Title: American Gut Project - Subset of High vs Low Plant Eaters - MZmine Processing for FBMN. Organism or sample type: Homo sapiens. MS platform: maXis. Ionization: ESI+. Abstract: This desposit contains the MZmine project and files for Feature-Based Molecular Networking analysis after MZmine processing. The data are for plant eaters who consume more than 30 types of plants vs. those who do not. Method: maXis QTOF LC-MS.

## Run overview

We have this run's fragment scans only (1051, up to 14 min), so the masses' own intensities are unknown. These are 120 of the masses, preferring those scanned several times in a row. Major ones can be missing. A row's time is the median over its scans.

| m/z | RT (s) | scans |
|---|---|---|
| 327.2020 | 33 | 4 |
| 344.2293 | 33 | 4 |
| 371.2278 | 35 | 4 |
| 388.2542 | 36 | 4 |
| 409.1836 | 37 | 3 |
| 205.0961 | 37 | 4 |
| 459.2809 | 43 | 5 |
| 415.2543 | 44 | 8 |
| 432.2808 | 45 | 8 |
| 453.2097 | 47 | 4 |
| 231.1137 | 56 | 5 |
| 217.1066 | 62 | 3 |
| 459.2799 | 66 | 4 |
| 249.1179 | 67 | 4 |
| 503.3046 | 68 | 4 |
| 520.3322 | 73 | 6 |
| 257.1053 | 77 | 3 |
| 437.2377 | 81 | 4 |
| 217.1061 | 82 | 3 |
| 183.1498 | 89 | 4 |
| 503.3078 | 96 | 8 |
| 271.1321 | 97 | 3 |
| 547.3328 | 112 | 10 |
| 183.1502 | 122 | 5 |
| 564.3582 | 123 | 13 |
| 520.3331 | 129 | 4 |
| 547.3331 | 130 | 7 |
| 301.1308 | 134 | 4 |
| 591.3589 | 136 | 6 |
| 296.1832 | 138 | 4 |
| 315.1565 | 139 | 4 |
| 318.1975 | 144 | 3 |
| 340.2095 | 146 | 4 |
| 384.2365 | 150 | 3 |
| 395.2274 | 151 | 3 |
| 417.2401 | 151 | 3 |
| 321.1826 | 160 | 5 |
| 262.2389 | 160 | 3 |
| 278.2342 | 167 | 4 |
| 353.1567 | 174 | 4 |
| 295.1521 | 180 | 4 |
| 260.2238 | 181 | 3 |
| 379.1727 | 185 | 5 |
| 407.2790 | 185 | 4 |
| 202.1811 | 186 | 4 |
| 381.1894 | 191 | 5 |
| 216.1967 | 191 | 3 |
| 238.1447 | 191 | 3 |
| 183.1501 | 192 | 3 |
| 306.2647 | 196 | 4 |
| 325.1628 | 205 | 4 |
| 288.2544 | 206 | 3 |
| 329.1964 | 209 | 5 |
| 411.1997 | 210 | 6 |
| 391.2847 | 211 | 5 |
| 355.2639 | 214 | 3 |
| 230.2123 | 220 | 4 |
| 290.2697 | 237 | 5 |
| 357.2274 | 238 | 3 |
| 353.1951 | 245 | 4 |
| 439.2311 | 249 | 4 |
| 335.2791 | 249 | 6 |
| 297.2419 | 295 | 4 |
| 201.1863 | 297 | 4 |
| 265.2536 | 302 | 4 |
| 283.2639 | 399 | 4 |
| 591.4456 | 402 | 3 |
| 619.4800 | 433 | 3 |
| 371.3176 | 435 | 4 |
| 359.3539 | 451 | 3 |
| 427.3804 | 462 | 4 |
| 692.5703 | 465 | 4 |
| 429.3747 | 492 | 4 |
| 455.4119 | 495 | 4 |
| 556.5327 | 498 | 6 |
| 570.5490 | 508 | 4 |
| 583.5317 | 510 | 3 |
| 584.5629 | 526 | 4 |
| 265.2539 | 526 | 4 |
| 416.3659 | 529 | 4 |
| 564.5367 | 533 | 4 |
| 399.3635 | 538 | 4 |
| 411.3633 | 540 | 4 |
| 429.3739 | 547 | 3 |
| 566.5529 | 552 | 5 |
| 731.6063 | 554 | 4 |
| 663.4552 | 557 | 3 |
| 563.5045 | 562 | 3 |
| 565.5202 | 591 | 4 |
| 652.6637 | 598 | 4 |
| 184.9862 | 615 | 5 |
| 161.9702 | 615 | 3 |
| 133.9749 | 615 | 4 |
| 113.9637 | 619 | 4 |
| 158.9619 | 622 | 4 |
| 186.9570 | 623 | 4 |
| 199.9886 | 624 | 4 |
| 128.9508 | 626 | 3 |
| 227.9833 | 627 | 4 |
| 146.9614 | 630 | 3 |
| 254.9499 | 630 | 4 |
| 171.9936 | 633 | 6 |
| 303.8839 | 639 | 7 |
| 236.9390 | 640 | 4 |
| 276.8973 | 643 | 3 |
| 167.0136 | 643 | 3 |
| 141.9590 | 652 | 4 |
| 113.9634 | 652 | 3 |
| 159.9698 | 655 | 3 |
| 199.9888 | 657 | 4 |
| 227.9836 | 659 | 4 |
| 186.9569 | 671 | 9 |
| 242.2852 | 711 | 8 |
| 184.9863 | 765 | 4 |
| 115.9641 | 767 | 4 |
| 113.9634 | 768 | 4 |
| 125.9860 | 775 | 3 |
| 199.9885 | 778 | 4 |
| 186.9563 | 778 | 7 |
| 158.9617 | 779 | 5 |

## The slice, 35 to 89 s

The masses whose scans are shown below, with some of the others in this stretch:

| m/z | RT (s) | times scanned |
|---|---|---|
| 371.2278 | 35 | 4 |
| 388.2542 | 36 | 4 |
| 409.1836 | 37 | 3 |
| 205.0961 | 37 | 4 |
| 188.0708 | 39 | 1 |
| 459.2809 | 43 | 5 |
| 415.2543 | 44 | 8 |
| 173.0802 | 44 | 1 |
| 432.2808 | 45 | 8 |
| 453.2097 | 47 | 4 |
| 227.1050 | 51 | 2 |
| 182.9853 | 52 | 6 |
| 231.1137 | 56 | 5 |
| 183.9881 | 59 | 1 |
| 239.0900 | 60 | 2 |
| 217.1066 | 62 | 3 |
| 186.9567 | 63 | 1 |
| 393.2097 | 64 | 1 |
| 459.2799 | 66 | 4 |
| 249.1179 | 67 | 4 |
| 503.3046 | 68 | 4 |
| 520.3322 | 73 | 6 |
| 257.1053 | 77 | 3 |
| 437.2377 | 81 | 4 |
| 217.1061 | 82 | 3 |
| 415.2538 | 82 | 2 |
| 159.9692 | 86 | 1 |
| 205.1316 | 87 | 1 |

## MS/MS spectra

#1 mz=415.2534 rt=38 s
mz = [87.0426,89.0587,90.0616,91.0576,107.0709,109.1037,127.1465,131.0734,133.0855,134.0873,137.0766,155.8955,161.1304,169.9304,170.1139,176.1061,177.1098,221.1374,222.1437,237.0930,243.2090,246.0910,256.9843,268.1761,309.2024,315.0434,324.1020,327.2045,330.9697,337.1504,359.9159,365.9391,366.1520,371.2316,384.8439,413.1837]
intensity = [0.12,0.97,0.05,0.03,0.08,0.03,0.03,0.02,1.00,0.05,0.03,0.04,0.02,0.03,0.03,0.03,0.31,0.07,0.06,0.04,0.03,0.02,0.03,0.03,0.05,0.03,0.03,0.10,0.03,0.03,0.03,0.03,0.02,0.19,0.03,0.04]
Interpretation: Likely Nonaethylene glycol, OCCOCCOCCOCCOCCOCCOCCOCCOCCO (C18H38O10, [M+H]+). Class: Organooxygen compounds.
Peak formulas, by exact mass: m/z 87.0426 C4H7O2+; m/z 89.0587 C4H9O2+ (*CCOCCO); m/z 107.0709 C4H11O3+ (*OCCOCCO); m/z 133.0855 C6H13O3+ (*CCOCCOCCO); m/z 221.1374 C10H21O5+ (*CCOCCOCCOCCOCCO); m/z 327.2045 C14H31O8+ (*OCCOCCOCCOCCOCCOCCOCCO)
Chance of each structure for C18H38O10 [M+H]+: Nonaethylene glycol, OCCOCCOCCOCCOCCOCCOCCOCCOCCO (0.82); none of these (0.18)

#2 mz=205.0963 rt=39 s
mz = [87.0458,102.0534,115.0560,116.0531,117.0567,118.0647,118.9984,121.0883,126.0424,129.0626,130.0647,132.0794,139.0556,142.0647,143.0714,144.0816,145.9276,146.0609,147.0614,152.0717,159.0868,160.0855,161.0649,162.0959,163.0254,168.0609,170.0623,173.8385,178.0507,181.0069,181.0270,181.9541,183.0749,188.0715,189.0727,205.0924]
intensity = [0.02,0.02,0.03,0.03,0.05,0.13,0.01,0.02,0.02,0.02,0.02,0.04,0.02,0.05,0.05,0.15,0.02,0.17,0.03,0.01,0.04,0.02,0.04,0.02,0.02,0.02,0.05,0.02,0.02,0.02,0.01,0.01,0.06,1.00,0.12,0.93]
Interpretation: Candidate ion formulas, none certain: C11H13N2O2+, score 0.82. The first would be C11H12N2O2 as [M+H]+. If C11H13N2O2+: assigned product ions: 188.0715 C11H10NO2+, 146.0609 C9H8NO+, 144.0816 C10H10N+, 142.0647 C10H8N+, 118.0647 C8H8N+. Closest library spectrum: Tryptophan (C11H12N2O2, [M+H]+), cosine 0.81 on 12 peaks; too weak to name it.

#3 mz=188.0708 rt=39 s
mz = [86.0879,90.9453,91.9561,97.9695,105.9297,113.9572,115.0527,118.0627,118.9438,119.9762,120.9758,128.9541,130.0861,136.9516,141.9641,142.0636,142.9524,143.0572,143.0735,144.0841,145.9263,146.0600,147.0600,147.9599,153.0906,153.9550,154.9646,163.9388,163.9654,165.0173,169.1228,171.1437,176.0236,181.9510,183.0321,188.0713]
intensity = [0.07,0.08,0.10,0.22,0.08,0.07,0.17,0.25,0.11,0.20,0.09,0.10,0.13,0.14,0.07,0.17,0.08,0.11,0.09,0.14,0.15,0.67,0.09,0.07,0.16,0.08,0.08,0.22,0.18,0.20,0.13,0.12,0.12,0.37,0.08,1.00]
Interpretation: Composition C11H10NO2+; not identified further. Some main peaks are unassigned, so the spectrum may be mixed.

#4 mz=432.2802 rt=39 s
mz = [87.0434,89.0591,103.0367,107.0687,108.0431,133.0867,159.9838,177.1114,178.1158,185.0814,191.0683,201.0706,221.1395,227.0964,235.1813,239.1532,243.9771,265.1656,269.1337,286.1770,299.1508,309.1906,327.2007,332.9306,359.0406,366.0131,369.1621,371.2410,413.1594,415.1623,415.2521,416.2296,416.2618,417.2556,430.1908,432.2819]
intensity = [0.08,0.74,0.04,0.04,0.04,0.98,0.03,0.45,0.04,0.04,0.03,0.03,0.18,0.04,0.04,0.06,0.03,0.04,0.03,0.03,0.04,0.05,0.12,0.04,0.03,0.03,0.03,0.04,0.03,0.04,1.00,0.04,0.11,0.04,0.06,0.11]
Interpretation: Elutes with scan 1, and together they fit one molecule, C18H38O10, as [M+H]+ there and [M+NH4]+ here. Likely Nonaethylene glycol, OCCOCCOCCOCCOCCOCCOCCOCCOCCO (C18H38O10, [M+NH4]+). Class: Organooxygen compounds.
Peak formulas, by exact mass: m/z 87.0434 C4H7O2+; m/z 89.0591 C4H9O2+ (*CCOCCO); m/z 133.0867 C6H13O3+ (*CCOCCOCCO); m/z 177.1114 C8H17O4+ (*CCOCCOCCOCCO); m/z 221.1395 C10H21O5+ (*CCOCCOCCOCCOCCO); m/z 327.2007 C14H31O8+ (*OCCOCCOCCOCCOCCOCCOCCO); m/z 415.2521 C18H39O10+ loss of NH3; m/z 432.2819 C18H42NO10+ (precursor)
Chance of each structure for C18H38O10 [M+NH4]+: Nonaethylene glycol, OCCOCCOCCOCCOCCOCCOCCOCCOCCO (0.83); none of these (0.17)

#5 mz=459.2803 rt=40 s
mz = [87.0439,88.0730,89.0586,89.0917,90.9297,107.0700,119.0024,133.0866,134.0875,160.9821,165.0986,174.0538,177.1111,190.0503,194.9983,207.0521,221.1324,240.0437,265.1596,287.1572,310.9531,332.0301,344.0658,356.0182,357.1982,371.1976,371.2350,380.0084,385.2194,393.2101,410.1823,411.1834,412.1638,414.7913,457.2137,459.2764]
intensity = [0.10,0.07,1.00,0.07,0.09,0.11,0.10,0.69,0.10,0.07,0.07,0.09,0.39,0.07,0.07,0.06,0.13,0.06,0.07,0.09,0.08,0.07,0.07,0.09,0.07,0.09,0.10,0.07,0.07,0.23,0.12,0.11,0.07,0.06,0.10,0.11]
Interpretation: Likely decaethylene glycol, OCCOCCOCCOCCOCCOCCOCCOCCOCCOCCO (C20H42O11, [M+H]+). Class: Organooxygen compounds.
Peak formulas, by exact mass: m/z 87.0439 C4H7O2+; m/z 89.0586 C4H9O2+ (*CCOCCO); m/z 107.0700 C4H11O3+ (*OCCOCCO); m/z 133.0866 C6H13O3+ (*CCOCCOCCO); m/z 177.1111 C8H17O4+ (*CCOCCOCCOCCO); m/z 221.1324 C17H17+; m/z 393.2101 C18H33O9+; m/z 459.2764 C20H43O11+ (precursor)
Chance of each structure for C20H42O11 [M+H]+: decaethylene glycol, OCCOCCOCCOCCOCCOCCOCCOCCOCCOCCO (0.79); none of these (0.21)

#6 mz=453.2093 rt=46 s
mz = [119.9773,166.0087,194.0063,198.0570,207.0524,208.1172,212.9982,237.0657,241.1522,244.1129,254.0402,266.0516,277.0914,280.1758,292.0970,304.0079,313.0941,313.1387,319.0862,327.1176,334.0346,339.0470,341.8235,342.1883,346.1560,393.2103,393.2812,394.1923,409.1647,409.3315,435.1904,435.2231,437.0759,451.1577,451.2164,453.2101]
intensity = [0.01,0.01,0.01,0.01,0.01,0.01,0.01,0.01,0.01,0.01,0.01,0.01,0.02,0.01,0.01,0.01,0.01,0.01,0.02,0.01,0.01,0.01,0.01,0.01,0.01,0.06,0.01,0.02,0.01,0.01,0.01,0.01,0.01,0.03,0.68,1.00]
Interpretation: Comes out with scan 1, and the two masses fit one molecule, C18H38O10, as [M+H]+ there and [M+K]+ here. The ion is then C18H38KO10+.

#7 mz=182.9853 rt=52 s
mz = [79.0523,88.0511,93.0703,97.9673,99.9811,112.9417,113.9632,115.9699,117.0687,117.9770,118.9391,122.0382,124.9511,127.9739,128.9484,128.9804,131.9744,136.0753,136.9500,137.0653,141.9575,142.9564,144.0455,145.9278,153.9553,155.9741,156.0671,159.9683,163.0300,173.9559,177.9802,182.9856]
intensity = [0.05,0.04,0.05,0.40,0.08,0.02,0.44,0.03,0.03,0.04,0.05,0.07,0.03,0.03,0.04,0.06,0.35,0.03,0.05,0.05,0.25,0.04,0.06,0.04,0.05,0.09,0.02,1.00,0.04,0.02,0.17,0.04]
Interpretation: Reads as inorganic or metal-containing ion.

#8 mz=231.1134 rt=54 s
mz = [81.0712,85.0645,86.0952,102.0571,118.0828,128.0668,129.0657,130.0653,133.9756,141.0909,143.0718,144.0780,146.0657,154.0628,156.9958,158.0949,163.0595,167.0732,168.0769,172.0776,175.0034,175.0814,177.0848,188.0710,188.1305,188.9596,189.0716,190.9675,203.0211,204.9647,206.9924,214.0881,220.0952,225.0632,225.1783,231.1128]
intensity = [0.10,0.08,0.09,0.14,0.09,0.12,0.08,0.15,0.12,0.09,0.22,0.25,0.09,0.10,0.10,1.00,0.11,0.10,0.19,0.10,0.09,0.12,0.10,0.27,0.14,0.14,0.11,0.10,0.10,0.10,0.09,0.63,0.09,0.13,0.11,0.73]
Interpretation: Composition C13H15N2O2+; not identified further.

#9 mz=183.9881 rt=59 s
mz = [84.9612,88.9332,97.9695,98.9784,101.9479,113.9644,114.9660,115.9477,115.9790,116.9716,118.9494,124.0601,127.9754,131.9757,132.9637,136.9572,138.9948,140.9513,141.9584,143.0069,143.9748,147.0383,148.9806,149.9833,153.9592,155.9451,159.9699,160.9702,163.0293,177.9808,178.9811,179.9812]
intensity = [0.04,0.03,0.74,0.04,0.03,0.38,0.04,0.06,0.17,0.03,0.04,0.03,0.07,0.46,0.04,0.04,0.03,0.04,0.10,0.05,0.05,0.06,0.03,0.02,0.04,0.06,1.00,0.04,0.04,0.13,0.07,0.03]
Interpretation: Reads as inorganic or metal-containing ion.

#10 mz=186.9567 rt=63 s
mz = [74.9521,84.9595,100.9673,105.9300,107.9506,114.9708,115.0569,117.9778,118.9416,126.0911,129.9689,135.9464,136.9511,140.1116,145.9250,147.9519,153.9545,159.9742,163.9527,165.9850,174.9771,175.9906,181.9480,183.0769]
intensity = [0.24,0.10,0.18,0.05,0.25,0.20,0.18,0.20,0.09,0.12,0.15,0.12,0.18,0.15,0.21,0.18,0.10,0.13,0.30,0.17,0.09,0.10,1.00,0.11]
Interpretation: Reads as inorganic or metal-containing ion. This scan alone may not settle the call.

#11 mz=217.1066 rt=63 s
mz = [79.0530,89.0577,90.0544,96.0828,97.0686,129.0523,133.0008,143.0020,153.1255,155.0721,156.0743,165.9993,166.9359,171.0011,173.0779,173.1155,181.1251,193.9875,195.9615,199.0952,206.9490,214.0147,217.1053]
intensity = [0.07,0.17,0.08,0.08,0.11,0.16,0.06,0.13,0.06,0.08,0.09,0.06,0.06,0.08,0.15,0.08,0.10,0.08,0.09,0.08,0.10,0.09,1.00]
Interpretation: Ion formula probably C9H14N4NaO+. This scan alone may not settle the call.

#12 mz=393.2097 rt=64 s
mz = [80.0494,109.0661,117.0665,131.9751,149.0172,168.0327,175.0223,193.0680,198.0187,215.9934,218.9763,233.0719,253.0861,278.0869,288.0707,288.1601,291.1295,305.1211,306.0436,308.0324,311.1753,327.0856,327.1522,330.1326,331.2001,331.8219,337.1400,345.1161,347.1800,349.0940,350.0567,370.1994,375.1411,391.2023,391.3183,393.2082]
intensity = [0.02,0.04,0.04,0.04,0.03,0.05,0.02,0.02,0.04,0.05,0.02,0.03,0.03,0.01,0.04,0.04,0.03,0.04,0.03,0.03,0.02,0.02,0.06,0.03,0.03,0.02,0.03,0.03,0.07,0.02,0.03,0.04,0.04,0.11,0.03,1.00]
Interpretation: Ion formula probably C16H34NaO9+. Another ion of the same compound would help confirm this.

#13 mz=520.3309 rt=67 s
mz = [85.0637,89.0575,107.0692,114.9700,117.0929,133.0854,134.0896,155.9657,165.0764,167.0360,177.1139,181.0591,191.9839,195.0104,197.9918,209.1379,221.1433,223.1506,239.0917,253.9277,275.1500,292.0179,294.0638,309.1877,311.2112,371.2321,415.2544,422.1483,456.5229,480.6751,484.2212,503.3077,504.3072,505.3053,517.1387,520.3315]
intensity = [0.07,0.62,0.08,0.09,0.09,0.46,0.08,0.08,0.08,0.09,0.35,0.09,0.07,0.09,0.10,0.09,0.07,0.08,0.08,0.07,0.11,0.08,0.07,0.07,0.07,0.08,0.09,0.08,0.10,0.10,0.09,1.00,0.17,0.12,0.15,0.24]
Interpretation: Likely undecaethylene glycol, OCCOCCOCCOCCOCCOCCOCCOCCOCCOCCOCCO (C22H46O12, [M+NH4]+). Class: Organooxygen compounds.
Peak formulas, by exact mass: m/z 85.0637 C5H9O+; m/z 107.0692 C4H11O3+ (*OCCOCCO); m/z 133.0854 C6H13O3+ (*CCOCCOCCO); m/z 165.0764 C6H13O5+; m/z 177.1139 C8H17O4+ (*CCOCCOCCOCCO); m/z 209.1379 C9H21O5+ (*COCCOCCOCCOCCO); m/z 239.0917 C12H15O5+; m/z 275.1500 C13H23O6+; m/z 415.2544 C18H39O10+ (*OCCOCCOCCOCCOCCOCCOCCOCCOCCO); m/z 503.3077 C22H47O12+ loss of NH3; m/z 520.3315 C22H50NO12+ (precursor)
Chance of each structure for C22H46O12 [M+NH4]+: undecaethylene glycol, OCCOCCOCCOCCOCCOCCOCCOCCOCCOCCOCCO (0.85); none of these (0.15)

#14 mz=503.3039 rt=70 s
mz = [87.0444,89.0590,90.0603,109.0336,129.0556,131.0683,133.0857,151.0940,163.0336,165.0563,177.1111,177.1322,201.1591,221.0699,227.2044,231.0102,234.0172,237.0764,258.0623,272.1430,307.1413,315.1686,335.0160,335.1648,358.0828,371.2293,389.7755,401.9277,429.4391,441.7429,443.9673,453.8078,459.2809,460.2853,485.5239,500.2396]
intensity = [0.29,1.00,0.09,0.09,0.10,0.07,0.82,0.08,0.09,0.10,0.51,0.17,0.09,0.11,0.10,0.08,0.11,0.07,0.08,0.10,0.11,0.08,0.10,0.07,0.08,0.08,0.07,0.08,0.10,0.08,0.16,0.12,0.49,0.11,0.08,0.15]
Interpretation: Appears at about the same time as scan 13, and the two masses fit one molecule, C22H46O12, as [M+NH4]+ there and [M+H]+ here. Likely undecaethylene glycol, OCCOCCOCCOCCOCCOCCOCCOCCOCCOCCOCCO (C22H46O12, [M+H]+). Class: Organooxygen compounds.
Peak formulas, by exact mass: m/z 87.0444 C4H7O2+; m/z 89.0590 C4H9O2+ (*CCOCCO); m/z 129.0556 C6H9O3+; m/z 133.0857 C6H13O3+ (*CCOCCOCCO); m/z 165.0563 C9H9O3+; m/z 177.1111 C8H17O4+ (*CCOCCOCCOCCO); m/z 237.0764 C12H13O5+; m/z 371.2293 C16H35O9+ (*OCCOCCOCCOCCOCCOCCOCCOCCO); m/z 459.2809 C20H43O11+ loss of C2H4O
Chance of each structure for C22H46O12 [M+H]+: undecaethylene glycol, OCCOCCOCCOCCOCCOCCOCCOCCOCCOCCOCCO (0.83); none of these (0.17)

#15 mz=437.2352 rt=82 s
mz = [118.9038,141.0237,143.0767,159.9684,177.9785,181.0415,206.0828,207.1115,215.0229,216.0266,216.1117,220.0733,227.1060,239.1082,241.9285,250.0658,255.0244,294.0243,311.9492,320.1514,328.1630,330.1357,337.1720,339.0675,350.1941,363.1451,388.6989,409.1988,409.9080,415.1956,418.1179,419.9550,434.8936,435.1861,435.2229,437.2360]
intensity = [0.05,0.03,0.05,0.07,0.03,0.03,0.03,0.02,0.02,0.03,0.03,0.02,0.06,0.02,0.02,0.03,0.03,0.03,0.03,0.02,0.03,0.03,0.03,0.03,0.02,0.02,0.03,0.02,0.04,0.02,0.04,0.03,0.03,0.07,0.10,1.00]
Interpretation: Ion formula probably C18H38NaO10+. Another ion of the same compound would help confirm this.

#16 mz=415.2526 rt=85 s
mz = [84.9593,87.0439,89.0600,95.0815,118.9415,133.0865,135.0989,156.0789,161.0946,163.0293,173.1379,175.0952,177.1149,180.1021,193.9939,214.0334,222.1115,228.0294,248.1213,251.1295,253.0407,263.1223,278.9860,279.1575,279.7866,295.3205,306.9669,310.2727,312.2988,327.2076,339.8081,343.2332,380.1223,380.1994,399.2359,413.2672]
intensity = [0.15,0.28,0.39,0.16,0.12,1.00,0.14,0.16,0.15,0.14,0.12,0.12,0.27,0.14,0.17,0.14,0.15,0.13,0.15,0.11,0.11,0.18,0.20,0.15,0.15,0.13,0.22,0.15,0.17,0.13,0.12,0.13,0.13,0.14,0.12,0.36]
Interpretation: Tentatively Nonaethylene glycol, OCCOCCOCCOCCOCCOCCOCCOCCOCCO (C18H38O10, [M+H]+). Some main peaks are unassigned, so the spectrum may be mixed.

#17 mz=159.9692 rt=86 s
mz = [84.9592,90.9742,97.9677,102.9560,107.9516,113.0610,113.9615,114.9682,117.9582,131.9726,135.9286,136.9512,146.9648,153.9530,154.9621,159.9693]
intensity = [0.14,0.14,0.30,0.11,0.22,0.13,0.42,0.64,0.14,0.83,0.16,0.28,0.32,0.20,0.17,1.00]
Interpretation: Reads as inorganic or metal-containing ion.

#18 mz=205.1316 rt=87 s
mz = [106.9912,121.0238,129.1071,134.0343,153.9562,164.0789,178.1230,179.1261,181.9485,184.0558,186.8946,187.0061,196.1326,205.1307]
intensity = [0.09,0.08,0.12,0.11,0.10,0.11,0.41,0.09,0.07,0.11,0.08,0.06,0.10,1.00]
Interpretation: Composition C10H18N2NaO+; not identified further. Another ion of the same compound would help confirm this.

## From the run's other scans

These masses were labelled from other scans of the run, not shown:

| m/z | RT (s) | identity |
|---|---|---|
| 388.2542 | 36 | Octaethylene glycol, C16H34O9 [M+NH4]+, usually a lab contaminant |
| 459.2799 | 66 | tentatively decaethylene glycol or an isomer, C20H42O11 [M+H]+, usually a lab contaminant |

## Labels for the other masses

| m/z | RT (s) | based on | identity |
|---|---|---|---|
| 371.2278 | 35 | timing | probably [M+H]+ of the molecule that gives 388.2542 (Octaethylene glycol), usually a lab contaminant |
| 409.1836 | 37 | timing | probably [M+K]+ of the molecule that gives 388.2542 (Octaethylene glycol), usually a lab contaminant |
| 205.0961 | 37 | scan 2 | unassigned |
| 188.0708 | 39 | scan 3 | probably C11H10NO2+ (the spectrum may be mixed) |
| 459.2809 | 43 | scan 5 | likely decaethylene glycol, C20H42O11 [M+H]+, usually a lab contaminant |
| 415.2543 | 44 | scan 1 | likely Nonaethylene glycol, C18H38O10 [M+H]+, usually a lab contaminant |
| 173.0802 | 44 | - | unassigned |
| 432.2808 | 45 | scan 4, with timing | probably [M+NH4]+ of the molecule that gives 415.2543 (likely Nonaethylene glycol), usually a lab contaminant |
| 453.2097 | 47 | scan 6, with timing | probably [M+K]+ of the molecule that gives 415.2543 (likely Nonaethylene glycol), usually a lab contaminant |
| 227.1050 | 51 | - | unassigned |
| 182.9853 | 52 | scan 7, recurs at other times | probably an inorganic or metal-containing ion (perhaps background, or a peak's tail) |
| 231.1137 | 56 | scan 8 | probably C13H15N2O2+ |
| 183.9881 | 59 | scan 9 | probably an inorganic or metal-containing ion |
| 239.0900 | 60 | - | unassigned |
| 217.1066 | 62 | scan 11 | tentatively C9H14N4NaO+ |
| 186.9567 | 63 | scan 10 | probably an inorganic or metal-containing ion |
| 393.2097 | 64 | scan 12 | tentatively C16H34NaO9+ |
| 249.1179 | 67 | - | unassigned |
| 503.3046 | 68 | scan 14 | likely undecaethylene glycol, C22H46O12 [M+H]+, usually a lab contaminant |
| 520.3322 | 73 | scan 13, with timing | probably [M+NH4]+ of the molecule that gives 503.3046 (likely undecaethylene glycol), usually a lab contaminant |
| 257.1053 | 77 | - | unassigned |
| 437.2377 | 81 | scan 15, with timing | probably [M+Na]+ of the molecule that gives 415.2538 (tentatively Nonaethylene glycol), usually a lab contaminant |
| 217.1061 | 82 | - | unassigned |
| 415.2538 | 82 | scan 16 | tentatively Nonaethylene glycol, C18H38O10 [M+H]+ (the spectrum may be mixed), usually a lab contaminant |
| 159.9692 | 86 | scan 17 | probably an inorganic or metal-containing ion |
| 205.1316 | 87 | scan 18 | probably C10H18N2NaO+ |

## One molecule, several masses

- At 36 s, 3 masses probably come from one molecule, Octaethylene glycol (C16H34O9), usually a lab contaminant: 388.2542 [M+NH4]+, 371.2278 [M+H]+ and 409.1836 [M+K]+.
- At 44 s, 3 masses probably come from one molecule, likely Nonaethylene glycol (C18H38O10), usually a lab contaminant: 415.2543 [M+H]+, 432.2808 [M+NH4]+ and 453.2097 [M+K]+.
- At 68 s, 2 masses probably come from one molecule, likely undecaethylene glycol (C22H46O12), usually a lab contaminant: 503.3046 [M+H]+ and 520.3322 [M+NH4]+.
- At 82 s, 2 masses probably come from one molecule, tentatively Nonaethylene glycol (C18H38O10), usually a lab contaminant: 415.2538 [M+H]+ and 437.2377 [M+Na]+.